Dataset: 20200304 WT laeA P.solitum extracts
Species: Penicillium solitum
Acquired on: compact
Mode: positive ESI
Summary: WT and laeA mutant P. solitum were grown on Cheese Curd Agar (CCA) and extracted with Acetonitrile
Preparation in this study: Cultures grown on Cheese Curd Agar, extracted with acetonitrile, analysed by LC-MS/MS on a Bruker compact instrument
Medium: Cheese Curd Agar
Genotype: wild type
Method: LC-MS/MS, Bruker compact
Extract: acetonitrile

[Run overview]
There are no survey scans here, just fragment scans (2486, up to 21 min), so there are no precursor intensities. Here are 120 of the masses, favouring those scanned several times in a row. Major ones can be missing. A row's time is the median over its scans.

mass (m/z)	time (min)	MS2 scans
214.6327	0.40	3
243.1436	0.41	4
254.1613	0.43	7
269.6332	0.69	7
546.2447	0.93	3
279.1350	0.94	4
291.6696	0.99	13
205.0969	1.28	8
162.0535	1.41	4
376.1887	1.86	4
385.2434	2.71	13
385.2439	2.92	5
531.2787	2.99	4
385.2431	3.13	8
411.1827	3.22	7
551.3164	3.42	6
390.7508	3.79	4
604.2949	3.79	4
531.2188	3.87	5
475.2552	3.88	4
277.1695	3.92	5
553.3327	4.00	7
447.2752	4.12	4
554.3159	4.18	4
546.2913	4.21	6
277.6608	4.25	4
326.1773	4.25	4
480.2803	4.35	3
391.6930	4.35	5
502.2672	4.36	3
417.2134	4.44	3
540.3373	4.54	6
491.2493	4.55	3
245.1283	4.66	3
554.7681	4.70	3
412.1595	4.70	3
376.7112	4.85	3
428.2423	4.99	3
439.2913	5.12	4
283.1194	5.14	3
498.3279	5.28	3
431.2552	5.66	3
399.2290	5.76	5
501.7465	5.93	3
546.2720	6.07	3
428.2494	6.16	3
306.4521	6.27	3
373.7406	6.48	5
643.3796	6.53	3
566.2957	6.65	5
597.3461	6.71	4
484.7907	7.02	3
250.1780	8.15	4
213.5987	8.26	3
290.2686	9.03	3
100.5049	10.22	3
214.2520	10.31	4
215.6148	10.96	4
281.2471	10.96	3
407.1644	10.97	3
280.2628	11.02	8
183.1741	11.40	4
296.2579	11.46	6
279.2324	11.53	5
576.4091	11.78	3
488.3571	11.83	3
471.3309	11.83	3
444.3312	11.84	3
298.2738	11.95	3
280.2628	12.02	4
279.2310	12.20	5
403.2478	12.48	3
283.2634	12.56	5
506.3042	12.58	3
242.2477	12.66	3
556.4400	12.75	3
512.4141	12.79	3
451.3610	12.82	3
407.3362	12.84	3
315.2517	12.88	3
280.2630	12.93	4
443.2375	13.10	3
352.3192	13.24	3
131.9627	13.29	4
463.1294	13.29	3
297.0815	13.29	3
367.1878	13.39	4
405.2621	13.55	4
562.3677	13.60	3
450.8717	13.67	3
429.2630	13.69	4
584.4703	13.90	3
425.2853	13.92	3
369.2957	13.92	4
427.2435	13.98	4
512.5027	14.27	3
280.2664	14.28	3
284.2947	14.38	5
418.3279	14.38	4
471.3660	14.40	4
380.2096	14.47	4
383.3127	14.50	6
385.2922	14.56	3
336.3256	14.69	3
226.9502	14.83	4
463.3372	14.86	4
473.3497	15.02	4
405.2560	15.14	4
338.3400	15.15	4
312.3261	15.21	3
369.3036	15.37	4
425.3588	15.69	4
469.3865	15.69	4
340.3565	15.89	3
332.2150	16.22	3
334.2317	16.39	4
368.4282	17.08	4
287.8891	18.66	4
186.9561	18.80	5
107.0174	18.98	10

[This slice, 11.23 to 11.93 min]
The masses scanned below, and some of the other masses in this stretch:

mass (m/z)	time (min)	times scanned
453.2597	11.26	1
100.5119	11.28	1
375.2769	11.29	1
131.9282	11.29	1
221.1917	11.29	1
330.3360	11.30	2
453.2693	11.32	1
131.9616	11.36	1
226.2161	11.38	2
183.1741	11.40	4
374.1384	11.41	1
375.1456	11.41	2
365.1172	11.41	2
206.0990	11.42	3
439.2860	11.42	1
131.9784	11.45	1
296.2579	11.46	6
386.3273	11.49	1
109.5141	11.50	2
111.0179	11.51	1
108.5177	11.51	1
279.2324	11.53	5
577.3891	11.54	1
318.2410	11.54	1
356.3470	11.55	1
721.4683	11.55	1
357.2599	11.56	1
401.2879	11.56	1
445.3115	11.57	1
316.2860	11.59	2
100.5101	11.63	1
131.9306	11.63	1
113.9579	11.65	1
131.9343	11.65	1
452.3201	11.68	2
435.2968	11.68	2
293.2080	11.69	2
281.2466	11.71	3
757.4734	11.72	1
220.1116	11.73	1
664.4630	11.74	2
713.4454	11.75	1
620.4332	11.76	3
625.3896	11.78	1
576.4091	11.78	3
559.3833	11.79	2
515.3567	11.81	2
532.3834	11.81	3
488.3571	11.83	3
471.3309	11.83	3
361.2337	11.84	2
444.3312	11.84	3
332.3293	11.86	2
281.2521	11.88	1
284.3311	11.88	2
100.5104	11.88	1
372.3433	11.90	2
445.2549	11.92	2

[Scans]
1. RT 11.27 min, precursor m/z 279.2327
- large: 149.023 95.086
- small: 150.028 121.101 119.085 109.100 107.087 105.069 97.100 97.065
Tentative composition C18H31O2+. This ion alone may not settle the call. Some main peaks are unassigned, so the spectrum may be mixed.

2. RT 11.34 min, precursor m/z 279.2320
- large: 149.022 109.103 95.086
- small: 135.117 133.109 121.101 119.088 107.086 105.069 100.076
Tentative composition C18H31O2+. Some main peaks are unassigned, so the spectrum may be mixed.

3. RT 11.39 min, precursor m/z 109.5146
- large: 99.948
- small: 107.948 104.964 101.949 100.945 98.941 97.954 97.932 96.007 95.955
Reads as inorganic or metal-containing ion.

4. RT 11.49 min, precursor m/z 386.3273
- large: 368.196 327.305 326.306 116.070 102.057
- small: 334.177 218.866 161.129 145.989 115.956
Tentative composition C22H44NO4+.
Peak formulas, by exact mass: 326.306 = C20H40NO2+ (loss of C2H4O2); 116.070 = C5H10NO2+; 102.057 = C4H8NO2+

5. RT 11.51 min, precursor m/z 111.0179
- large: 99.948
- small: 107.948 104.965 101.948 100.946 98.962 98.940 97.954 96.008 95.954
Reads as inorganic or metal-containing ion.

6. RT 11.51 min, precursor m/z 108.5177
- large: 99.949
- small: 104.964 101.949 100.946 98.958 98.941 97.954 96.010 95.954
Reads as inorganic or metal-containing ion.

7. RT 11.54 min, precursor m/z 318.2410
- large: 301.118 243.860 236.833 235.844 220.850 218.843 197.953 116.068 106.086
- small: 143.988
Tentative composition C18H33NNaO2+. This ion alone may not settle the call. Some main peaks are unassigned, so the spectrum may be mixed.

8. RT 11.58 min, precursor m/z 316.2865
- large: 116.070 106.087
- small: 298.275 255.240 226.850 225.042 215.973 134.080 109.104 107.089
Tentative composition C18H38NO3+.
Peak formulas, by exact mass: 298.275 = C18H36NO2+ (loss of H2O); 134.080 = C5H12NO3+ (loss of C13H26); 116.070 = C5H10NO2+; 106.087 = C4H12NO2+
Ranked candidates for C18H37NO3 [M+H]+: N-[2-(2-hydroxyethoxy)ethyl]tetradecanamide, CCCCCCCCCCCCCC(=O)NCCOCCO 0.13; something else 0.87

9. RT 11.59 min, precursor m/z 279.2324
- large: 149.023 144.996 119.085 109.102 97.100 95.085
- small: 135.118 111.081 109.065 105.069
Tentative composition C18H31O2+. Some main peaks are unassigned, so the spectrum may be mixed.

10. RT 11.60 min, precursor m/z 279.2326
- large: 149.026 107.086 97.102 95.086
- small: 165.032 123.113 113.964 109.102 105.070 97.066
Tentative composition C18H31O2+.
Peak formulas, by exact mass: 109.102 = C8H13+ (loss of C10H18O2); 107.086 = C8H11+ (loss of C10H20O2); 105.070 = C8H9+ (loss of C10H22O2); 97.102 = C7H13+ (loss of C11H18O2); 97.066 = C6H9O+ (loss of C12H22O); 95.086 = C7H11+ (loss of C11H20O2)

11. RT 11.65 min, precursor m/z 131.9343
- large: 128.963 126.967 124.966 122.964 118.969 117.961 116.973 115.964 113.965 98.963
Reads as inorganic or metal-containing ion.

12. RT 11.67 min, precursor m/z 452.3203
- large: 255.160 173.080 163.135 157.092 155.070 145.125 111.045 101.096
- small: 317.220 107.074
[M+NH4]+ of C22H42O8; a weak lead is Bis[2-(2-butoxyethoxy)ethyl] hexandioate, CCCCOCCOCCOC(=O)CCCCC(=O)OCCOCCOCCCC or something close to it.
Peak formulas, by exact mass: 173.080 = C8H13O4+; 163.135 = C8H19O3+; 155.070 = C8H11O3+; 111.045 = C6H7O2+; 101.096 = C6H13O+
Ranked candidates for C22H42O8 [M+NH4]+: Bis[2-(2-butoxyethoxy)ethyl] hexandioate, CCCCOCCOCCOC(=O)CCCCC(=O)OCCOCCOCCCC 0.21; CCCCCCCCCCCC(=O)OCC(O)C1OCC(OCCO)C1OCCO 0.17; something else 0.62

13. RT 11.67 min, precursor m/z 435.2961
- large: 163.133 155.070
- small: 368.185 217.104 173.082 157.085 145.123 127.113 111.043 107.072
Comes out with scan 12, and the two masses fit one molecule, C22H42O8, as [M+NH4]+ there and [M+H]+ here. [M+H]+ of C22H42O8; a weak lead is Bis[2-(2-butoxyethoxy)ethyl] hexandioate, CCCCOCCOCCOC(=O)CCCCC(=O)OCCOCCOCCCC or something close to it.
Peak formulas, by exact mass: 173.082 = C8H13O4+; 163.133 = C8H19O3+; 157.085 = C8H13O3+; 155.070 = C8H11O3+; 145.123 = C8H17O2+; 127.113 = C8H15O+; 111.043 = C6H7O2+
Ranked candidates for C22H42O8 [M+H]+: Bis[2-(2-butoxyethoxy)ethyl] hexandioate, CCCCOCCOCCOC(=O)CCCCC(=O)OCCOCCOCCCC 0.43; CCCCCCCCCCCC(=O)OCC(O)C1OCC(OCCO)C1OCCO 0.10; bis[2-(4-ethoxybutoxy)ethyl] hexanedioate, CCOCCCCOCCOC(=O)CCCCC(=O)OCCOCCCCOCC 0.03; something else 0.44

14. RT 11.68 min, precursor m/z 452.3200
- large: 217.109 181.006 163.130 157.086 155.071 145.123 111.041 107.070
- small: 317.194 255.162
Tentative composition C22H46NO8+. This scan alone may not settle the call. Some main peaks are unassigned, so the spectrum may be mixed.

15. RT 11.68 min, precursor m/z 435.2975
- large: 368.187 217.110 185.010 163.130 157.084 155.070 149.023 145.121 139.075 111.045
Elutes with scan 12, and together they fit one molecule, C22H42O8, as [M+NH4]+ there and [M+H]+ here. That would make the ion C22H43O8+.

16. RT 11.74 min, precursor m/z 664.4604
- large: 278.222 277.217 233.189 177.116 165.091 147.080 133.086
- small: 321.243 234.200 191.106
Tentative composition C34H66NO11+.
Peak formulas, by exact mass: 321.243 = C20H33O3+; 277.217 = C18H29O2+; 233.189 = C16H25O+; 191.106 = C12H15O2+; 165.091 = C10H13O2+; 147.080 = C10H11O+; 133.086 = C6H13O3+

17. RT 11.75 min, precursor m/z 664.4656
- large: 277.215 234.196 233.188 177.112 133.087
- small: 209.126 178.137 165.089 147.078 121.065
Tentative composition C34H66NO11+.
Peak formulas, by exact mass: 277.215 = C18H29O2+; 233.188 = C16H25O+; 177.112 = C8H17O4+; 165.089 = C10H13O2+; 133.087 = C6H13O3+; 121.065 = C8H9O+

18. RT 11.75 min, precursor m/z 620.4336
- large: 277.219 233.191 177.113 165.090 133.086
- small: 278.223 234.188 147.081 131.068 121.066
[M+NH4]+ of C32H58O10; a weak lead is CCCCCCCCc1ccc(OCCOCCOCCOCCOCCOCCOCCOCCOCCO)cc1 or something close to it. Likely class: Benzene and substituted derivatives.
Peak formulas, by exact mass: 277.219 = C18H29O2+; 234.188 = C15H24NO+; 233.191 = C16H25O+; 177.113 = C8H17O4+; 165.090 = C10H13O2+; 147.081 = C10H11O+; 133.086 = C6H13O3+; 121.066 = C8H9O+

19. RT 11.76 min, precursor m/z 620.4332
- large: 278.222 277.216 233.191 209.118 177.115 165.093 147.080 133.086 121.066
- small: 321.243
Composition C32H62NO10+; not identified further. Likely class: Benzene and substituted derivatives.
Peak formulas, by exact mass: 321.243 = C20H33O3+; 277.216 = C18H29O2+; 233.191 = C16H25O+; 209.118 = C12H17O3+; 147.080 = C10H11O+; 133.086 = C6H13O3+; 121.066 = C8H9O+

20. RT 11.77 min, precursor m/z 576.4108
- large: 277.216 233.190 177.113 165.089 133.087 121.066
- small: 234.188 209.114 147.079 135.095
C30H58NO9+; most likely C30H54O9 as [M+NH4]+. No structure assigned.
Peak formulas, by exact mass: 277.216 = C18H29O2+; 233.190 = C16H25O+; 177.113 = C8H17O4+; 165.089 = C10H13O2+; 147.079 = C10H11O+; 133.087 = C6H13O3+; 121.066 = C8H9O+
Ranked candidates for C30H54O9 [M+NH4]+: Anapoe-X-114, CC(C)(C)CC(C)(C)c1ccc(OCCOCCOCCOCCOCCOCCOCCOCCO)cc1 0.47; CCCCCCCCc1ccc(OCCOCCOCCOCCOCCOCCOCCOCCO)cc1 0.08; something else 0.45

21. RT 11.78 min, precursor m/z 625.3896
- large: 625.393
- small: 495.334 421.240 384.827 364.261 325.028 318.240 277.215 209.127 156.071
Comes out with scan 18, and the two masses fit one molecule, C32H58O10, as [M+NH4]+ there and [M+Na]+ here. So this ion is probably C32H58NaO10+.

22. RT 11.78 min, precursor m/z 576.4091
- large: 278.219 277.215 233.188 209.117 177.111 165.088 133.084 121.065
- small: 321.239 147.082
Tentatively Anapoe-X-114, CC(C)(C)CC(C)(C)c1ccc(OCCOCCOCCOCCOCCOCCOCCOCCO)cc1 (C30H54O9, [M+NH4]+).
Peak formulas, by exact mass: 277.215 = C18H29O2+; 233.188 = C16H25O+; 209.117 = C12H17O3+; 177.111 = C8H17O4+; 147.082 = C10H11O+; 121.065 = C8H9O+
Ranked candidates for C30H54O9 [M+NH4]+: Anapoe-X-114, CC(C)(C)CC(C)(C)c1ccc(OCCOCCOCCOCCOCCOCCOCCOCCO)cc1 0.57; something else 0.43

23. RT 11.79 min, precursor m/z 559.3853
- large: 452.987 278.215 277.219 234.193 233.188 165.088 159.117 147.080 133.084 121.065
Appears at about the same time as scan 22, and the two masses fit one molecule, C30H54O9, as [M+NH4]+ there and [M+H]+ here. That would make the ion C30H55O9+.

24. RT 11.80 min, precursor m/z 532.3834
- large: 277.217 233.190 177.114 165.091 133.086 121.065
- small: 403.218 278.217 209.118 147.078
Tentative composition C28H54NO8+. This ion alone may not settle the call.
Peak formulas, by exact mass: 277.217 = C18H29O2+; 233.190 = C16H25O+; 209.118 = C12H17O3+; 165.091 = C10H13O2+; 121.065 = C8H9O+

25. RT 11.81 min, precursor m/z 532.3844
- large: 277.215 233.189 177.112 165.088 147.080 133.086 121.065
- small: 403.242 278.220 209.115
Tentative composition C28H54NO8+. This ion alone may not settle the call.
Peak formulas, by exact mass: 277.215 = C18H29O2+; 233.189 = C16H25O+; 209.115 = C12H17O3+; 147.080 = C10H11O+; 121.065 = C8H9O+

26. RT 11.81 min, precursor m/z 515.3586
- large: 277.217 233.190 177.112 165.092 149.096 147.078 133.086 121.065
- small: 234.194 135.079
Tentative composition C28H51O8+.
Peak formulas, by exact mass: 277.217 = C18H29O2+; 233.190 = C16H25O+; 165.092 = C10H13O2+; 149.096 = C10H13O+; 135.079 = C9H11O+; 121.065 = C8H9O+
Ranked candidates for C28H50O8 [M+H]+: CC(C)(C)CC(C)(C)c1ccc(OCCOCCOCCOCCOCCOCCOCCO)cc1 0.38; CCCCCCCCc1ccc(OCCOCCOCCOCCOCCOCCOCCO)cc1 0.09; CCCCCC(C)(C)c1ccc(OCCOCCOCCOCCOCCOCCOCCO)cc1 0.07; CCCCCCCCCc1ccc(O)c(COCCOCCOCCOCCOCCOCCO)c1 0.04; something else 0.42

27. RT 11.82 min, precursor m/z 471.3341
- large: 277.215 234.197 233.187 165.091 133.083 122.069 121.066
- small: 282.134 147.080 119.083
Tentative composition C26H47O7+. This ion alone may not settle the call. Some main peaks are unassigned, so the spectrum may be mixed.

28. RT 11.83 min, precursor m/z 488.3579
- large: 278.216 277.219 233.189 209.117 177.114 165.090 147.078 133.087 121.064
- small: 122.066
Composition C26H50NO7+; not identified further. Likely class: Benzene and substituted derivatives.
Peak formulas, by exact mass: 233.189 = C16H25O+; 209.117 = C12H17O3+; 165.090 = C10H13O2+; 121.064 = C8H9O+

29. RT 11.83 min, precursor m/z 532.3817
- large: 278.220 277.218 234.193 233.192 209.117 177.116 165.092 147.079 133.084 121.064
Tentative composition C28H54NO8+. This ion alone may not settle the call.
Peak formulas, by exact mass: 277.218 = C18H29O2+; 233.192 = C16H25O+; 209.117 = C12H17O3+; 165.092 = C10H13O2+; 147.079 = C10H11O+; 121.064 = C8H9O+

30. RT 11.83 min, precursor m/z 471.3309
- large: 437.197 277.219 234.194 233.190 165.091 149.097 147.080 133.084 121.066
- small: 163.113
Tentative composition C26H47O7+.
Peak formulas, by exact mass: 277.219 = C18H29O2+ (loss of C8H18O5); 233.190 = C16H25O+; 165.091 = C10H13O2+; 163.113 = C11H15O+; 149.097 = C10H13O+; 147.080 = C10H11O+; 121.066 = C8H9O+
Ranked candidates for C26H46O7 [M+H]+: CCCCCCCCc1ccc(OCCOCCOCCOCCOCCOCCO)cc1 0.15; CC(C)(C)CC(C)(C)c1ccc(OCCOCCOCCOCCOCCOCCO)cc1 0.10; something else 0.75

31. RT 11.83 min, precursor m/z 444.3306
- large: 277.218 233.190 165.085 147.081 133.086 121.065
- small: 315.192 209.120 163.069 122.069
Tentative composition C24H46NO6+.
Peak formulas, by exact mass: 233.190 = C16H25O+; 147.081 = C10H11O+; 121.065 = C8H9O+

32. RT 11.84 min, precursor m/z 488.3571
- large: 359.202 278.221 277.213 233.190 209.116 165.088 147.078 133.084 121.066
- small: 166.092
Tentatively CC(C)(C)CC(C)(C)c1ccc(OCCOCCOCCOCCOCCOCCO)cc1 (C26H46O7, [M+NH4]+). Some main peaks are unassigned, so the spectrum may be mixed.

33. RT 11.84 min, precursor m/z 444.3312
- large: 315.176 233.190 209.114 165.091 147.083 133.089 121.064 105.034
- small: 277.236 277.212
Tentative composition C24H46NO6+.
Peak formulas, by exact mass: 277.236 = C15H33O4+ (loss of C9H13NO2); 233.190 = C16H25O+; 165.091 = C10H13O2+; 121.064 = C8H9O+; 105.034 = C7H5O+

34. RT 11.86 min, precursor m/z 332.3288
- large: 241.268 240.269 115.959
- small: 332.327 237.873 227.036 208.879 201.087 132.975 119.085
[M]+ of C23H42N; a weak lead is Benzyl-dimethyl-tetradecylammonium, CCCCCCCCCCCCCC[N+](C)(C)Cc1ccccc1 or something close to it.
Peak formulas, by exact mass: 240.269 = C16H34N+ (loss of C7H8); 119.085 = C9H11+

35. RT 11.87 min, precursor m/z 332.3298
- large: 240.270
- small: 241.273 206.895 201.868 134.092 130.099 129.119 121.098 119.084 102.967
[M]+ of C23H42N; a weak lead is Benzyl-dimethyl-tetradecylammonium, CCCCCCCCCCCCCC[N+](C)(C)Cc1ccccc1 or something close to it. Likely class: Benzene and substituted derivatives.
Peak formulas, by exact mass: 240.270 = C16H34N+ (loss of C7H8); 119.084 = C9H11+

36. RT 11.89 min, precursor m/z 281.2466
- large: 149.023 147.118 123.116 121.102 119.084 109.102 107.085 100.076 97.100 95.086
Tentative composition C18H33O2+.
Peak formulas, by exact mass: 147.118 = C11H15+; 123.116 = C9H15+ (loss of C9H18O2); 121.102 = C9H13+ (loss of C9H20O2); 119.084 = C9H11+; 109.102 = C8H13+ (loss of C10H20O2); 107.085 = C8H11+ (loss of C10H22O2); 97.100 = C7H13+ (loss of C11H20O2); 95.086 = C7H11+ (loss of C11H22O2)

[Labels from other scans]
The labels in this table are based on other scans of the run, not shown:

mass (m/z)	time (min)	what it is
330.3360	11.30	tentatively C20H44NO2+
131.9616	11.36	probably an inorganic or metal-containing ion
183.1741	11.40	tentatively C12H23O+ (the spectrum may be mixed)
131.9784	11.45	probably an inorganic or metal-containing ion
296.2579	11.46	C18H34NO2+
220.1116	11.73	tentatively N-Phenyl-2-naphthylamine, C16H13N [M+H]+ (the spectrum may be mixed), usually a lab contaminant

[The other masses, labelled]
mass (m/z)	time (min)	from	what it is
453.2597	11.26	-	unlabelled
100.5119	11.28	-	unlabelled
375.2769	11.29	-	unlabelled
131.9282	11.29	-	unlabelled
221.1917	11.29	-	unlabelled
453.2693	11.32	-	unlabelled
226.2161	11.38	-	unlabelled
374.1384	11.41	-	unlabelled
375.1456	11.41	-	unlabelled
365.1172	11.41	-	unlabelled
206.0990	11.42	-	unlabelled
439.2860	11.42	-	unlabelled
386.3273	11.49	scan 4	tentatively C22H44NO4+
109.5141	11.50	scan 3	probably an inorganic or metal-containing ion
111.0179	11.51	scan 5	probably an inorganic or metal-containing ion
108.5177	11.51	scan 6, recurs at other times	probably an inorganic or metal-containing ion (perhaps background, or a peak's tail)
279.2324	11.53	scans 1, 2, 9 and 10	tentatively C18H31O2+ (the spectrum may be mixed)
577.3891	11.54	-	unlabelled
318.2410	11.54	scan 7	tentatively C18H33NNaO2+ (the spectrum may be mixed)
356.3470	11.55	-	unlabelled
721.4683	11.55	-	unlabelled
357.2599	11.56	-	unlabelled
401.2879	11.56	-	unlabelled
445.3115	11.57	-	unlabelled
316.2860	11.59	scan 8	tentatively C18H38NO3+
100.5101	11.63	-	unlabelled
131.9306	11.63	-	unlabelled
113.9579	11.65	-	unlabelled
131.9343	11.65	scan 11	probably an inorganic or metal-containing ion
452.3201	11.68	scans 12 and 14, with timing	probably [M+NH4]+ of the molecule that gives 435.2968 (tentatively Bis[2-(2-butoxyethoxy)ethyl] hexandioate or an isomer), usually a lab contaminant
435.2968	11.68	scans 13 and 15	tentatively Bis[2-(2-butoxyethoxy)ethyl] hexandioate or an isomer, C22H42O8 [M+H]+, usually a lab contaminant
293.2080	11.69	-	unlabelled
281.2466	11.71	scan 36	tentatively C18H33O2+
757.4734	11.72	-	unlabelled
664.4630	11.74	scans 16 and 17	tentatively C34H66NO11+, in a PEG-type series, so probably a contaminant
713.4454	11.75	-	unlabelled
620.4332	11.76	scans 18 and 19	tentatively CCCCCCCCc1ccc(OCCOCCOCCOCCOCCOCCOCCOCCOCCO)cc1 or an isomer, C32H58O10 [M+NH4]+, usually a lab contaminant
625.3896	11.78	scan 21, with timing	probably [M+Na]+ of the molecule that gives 620.4332 (C32H58O10), usually a lab contaminant
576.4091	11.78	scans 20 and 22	tentatively Anapoe-X-114, C30H54O9 [M+NH4]+, usually a lab contaminant
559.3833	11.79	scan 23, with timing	probably [M+H]+ of the molecule that gives 576.4091 (tentatively Anapoe-X-114), usually a lab contaminant
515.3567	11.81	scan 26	tentatively C28H51O8+
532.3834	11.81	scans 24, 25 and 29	tentatively C28H54NO8+, in a PEG-type series, so probably a contaminant
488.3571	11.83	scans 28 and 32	tentatively CC(C)(C)CC(C)(C)c1ccc(OCCOCCOCCOCCOCCOCCO)cc1, C26H46O7 [M+NH4]+ (the spectrum may be mixed), usually a lab contaminant
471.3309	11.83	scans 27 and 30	tentatively C26H47O7+ (the spectrum may be mixed)
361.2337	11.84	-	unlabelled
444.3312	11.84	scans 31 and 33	tentatively C24H46NO6+, in a PEG-type series, so probably a contaminant
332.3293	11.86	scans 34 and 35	tentatively Benzyl-dimethyl-tetradecylammonium or an isomer, C23H42N [M]+, usually a lab contaminant
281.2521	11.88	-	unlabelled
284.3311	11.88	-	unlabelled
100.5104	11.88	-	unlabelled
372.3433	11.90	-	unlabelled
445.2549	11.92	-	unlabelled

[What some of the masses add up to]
- At 11.68 min, 2 masses probably come from one molecule, tentatively Bis[2-(2-butoxyethoxy)ethyl] hexandioate or an isomer (C22H42O8), usually a lab contaminant: 435.2968 [M+H]+ and 452.3201 [M+NH4]+.
- At 11.76 min, 2 masses probably come from one molecule, tentatively CCCCCCCCc1ccc(OCCOCCOCCOCCOCCOCCOCCOCCOCCO)cc1 or an isomer (C32H58O10), usually a lab contaminant: 620.4332 [M+NH4]+ and 625.3896 [M+Na]+.
- At 11.78 min, 2 masses probably come from one molecule, tentatively Anapoe-X-114 (C30H54O9), usually a lab contaminant: 576.4091 [M+NH4]+ and 559.3833 [M+H]+.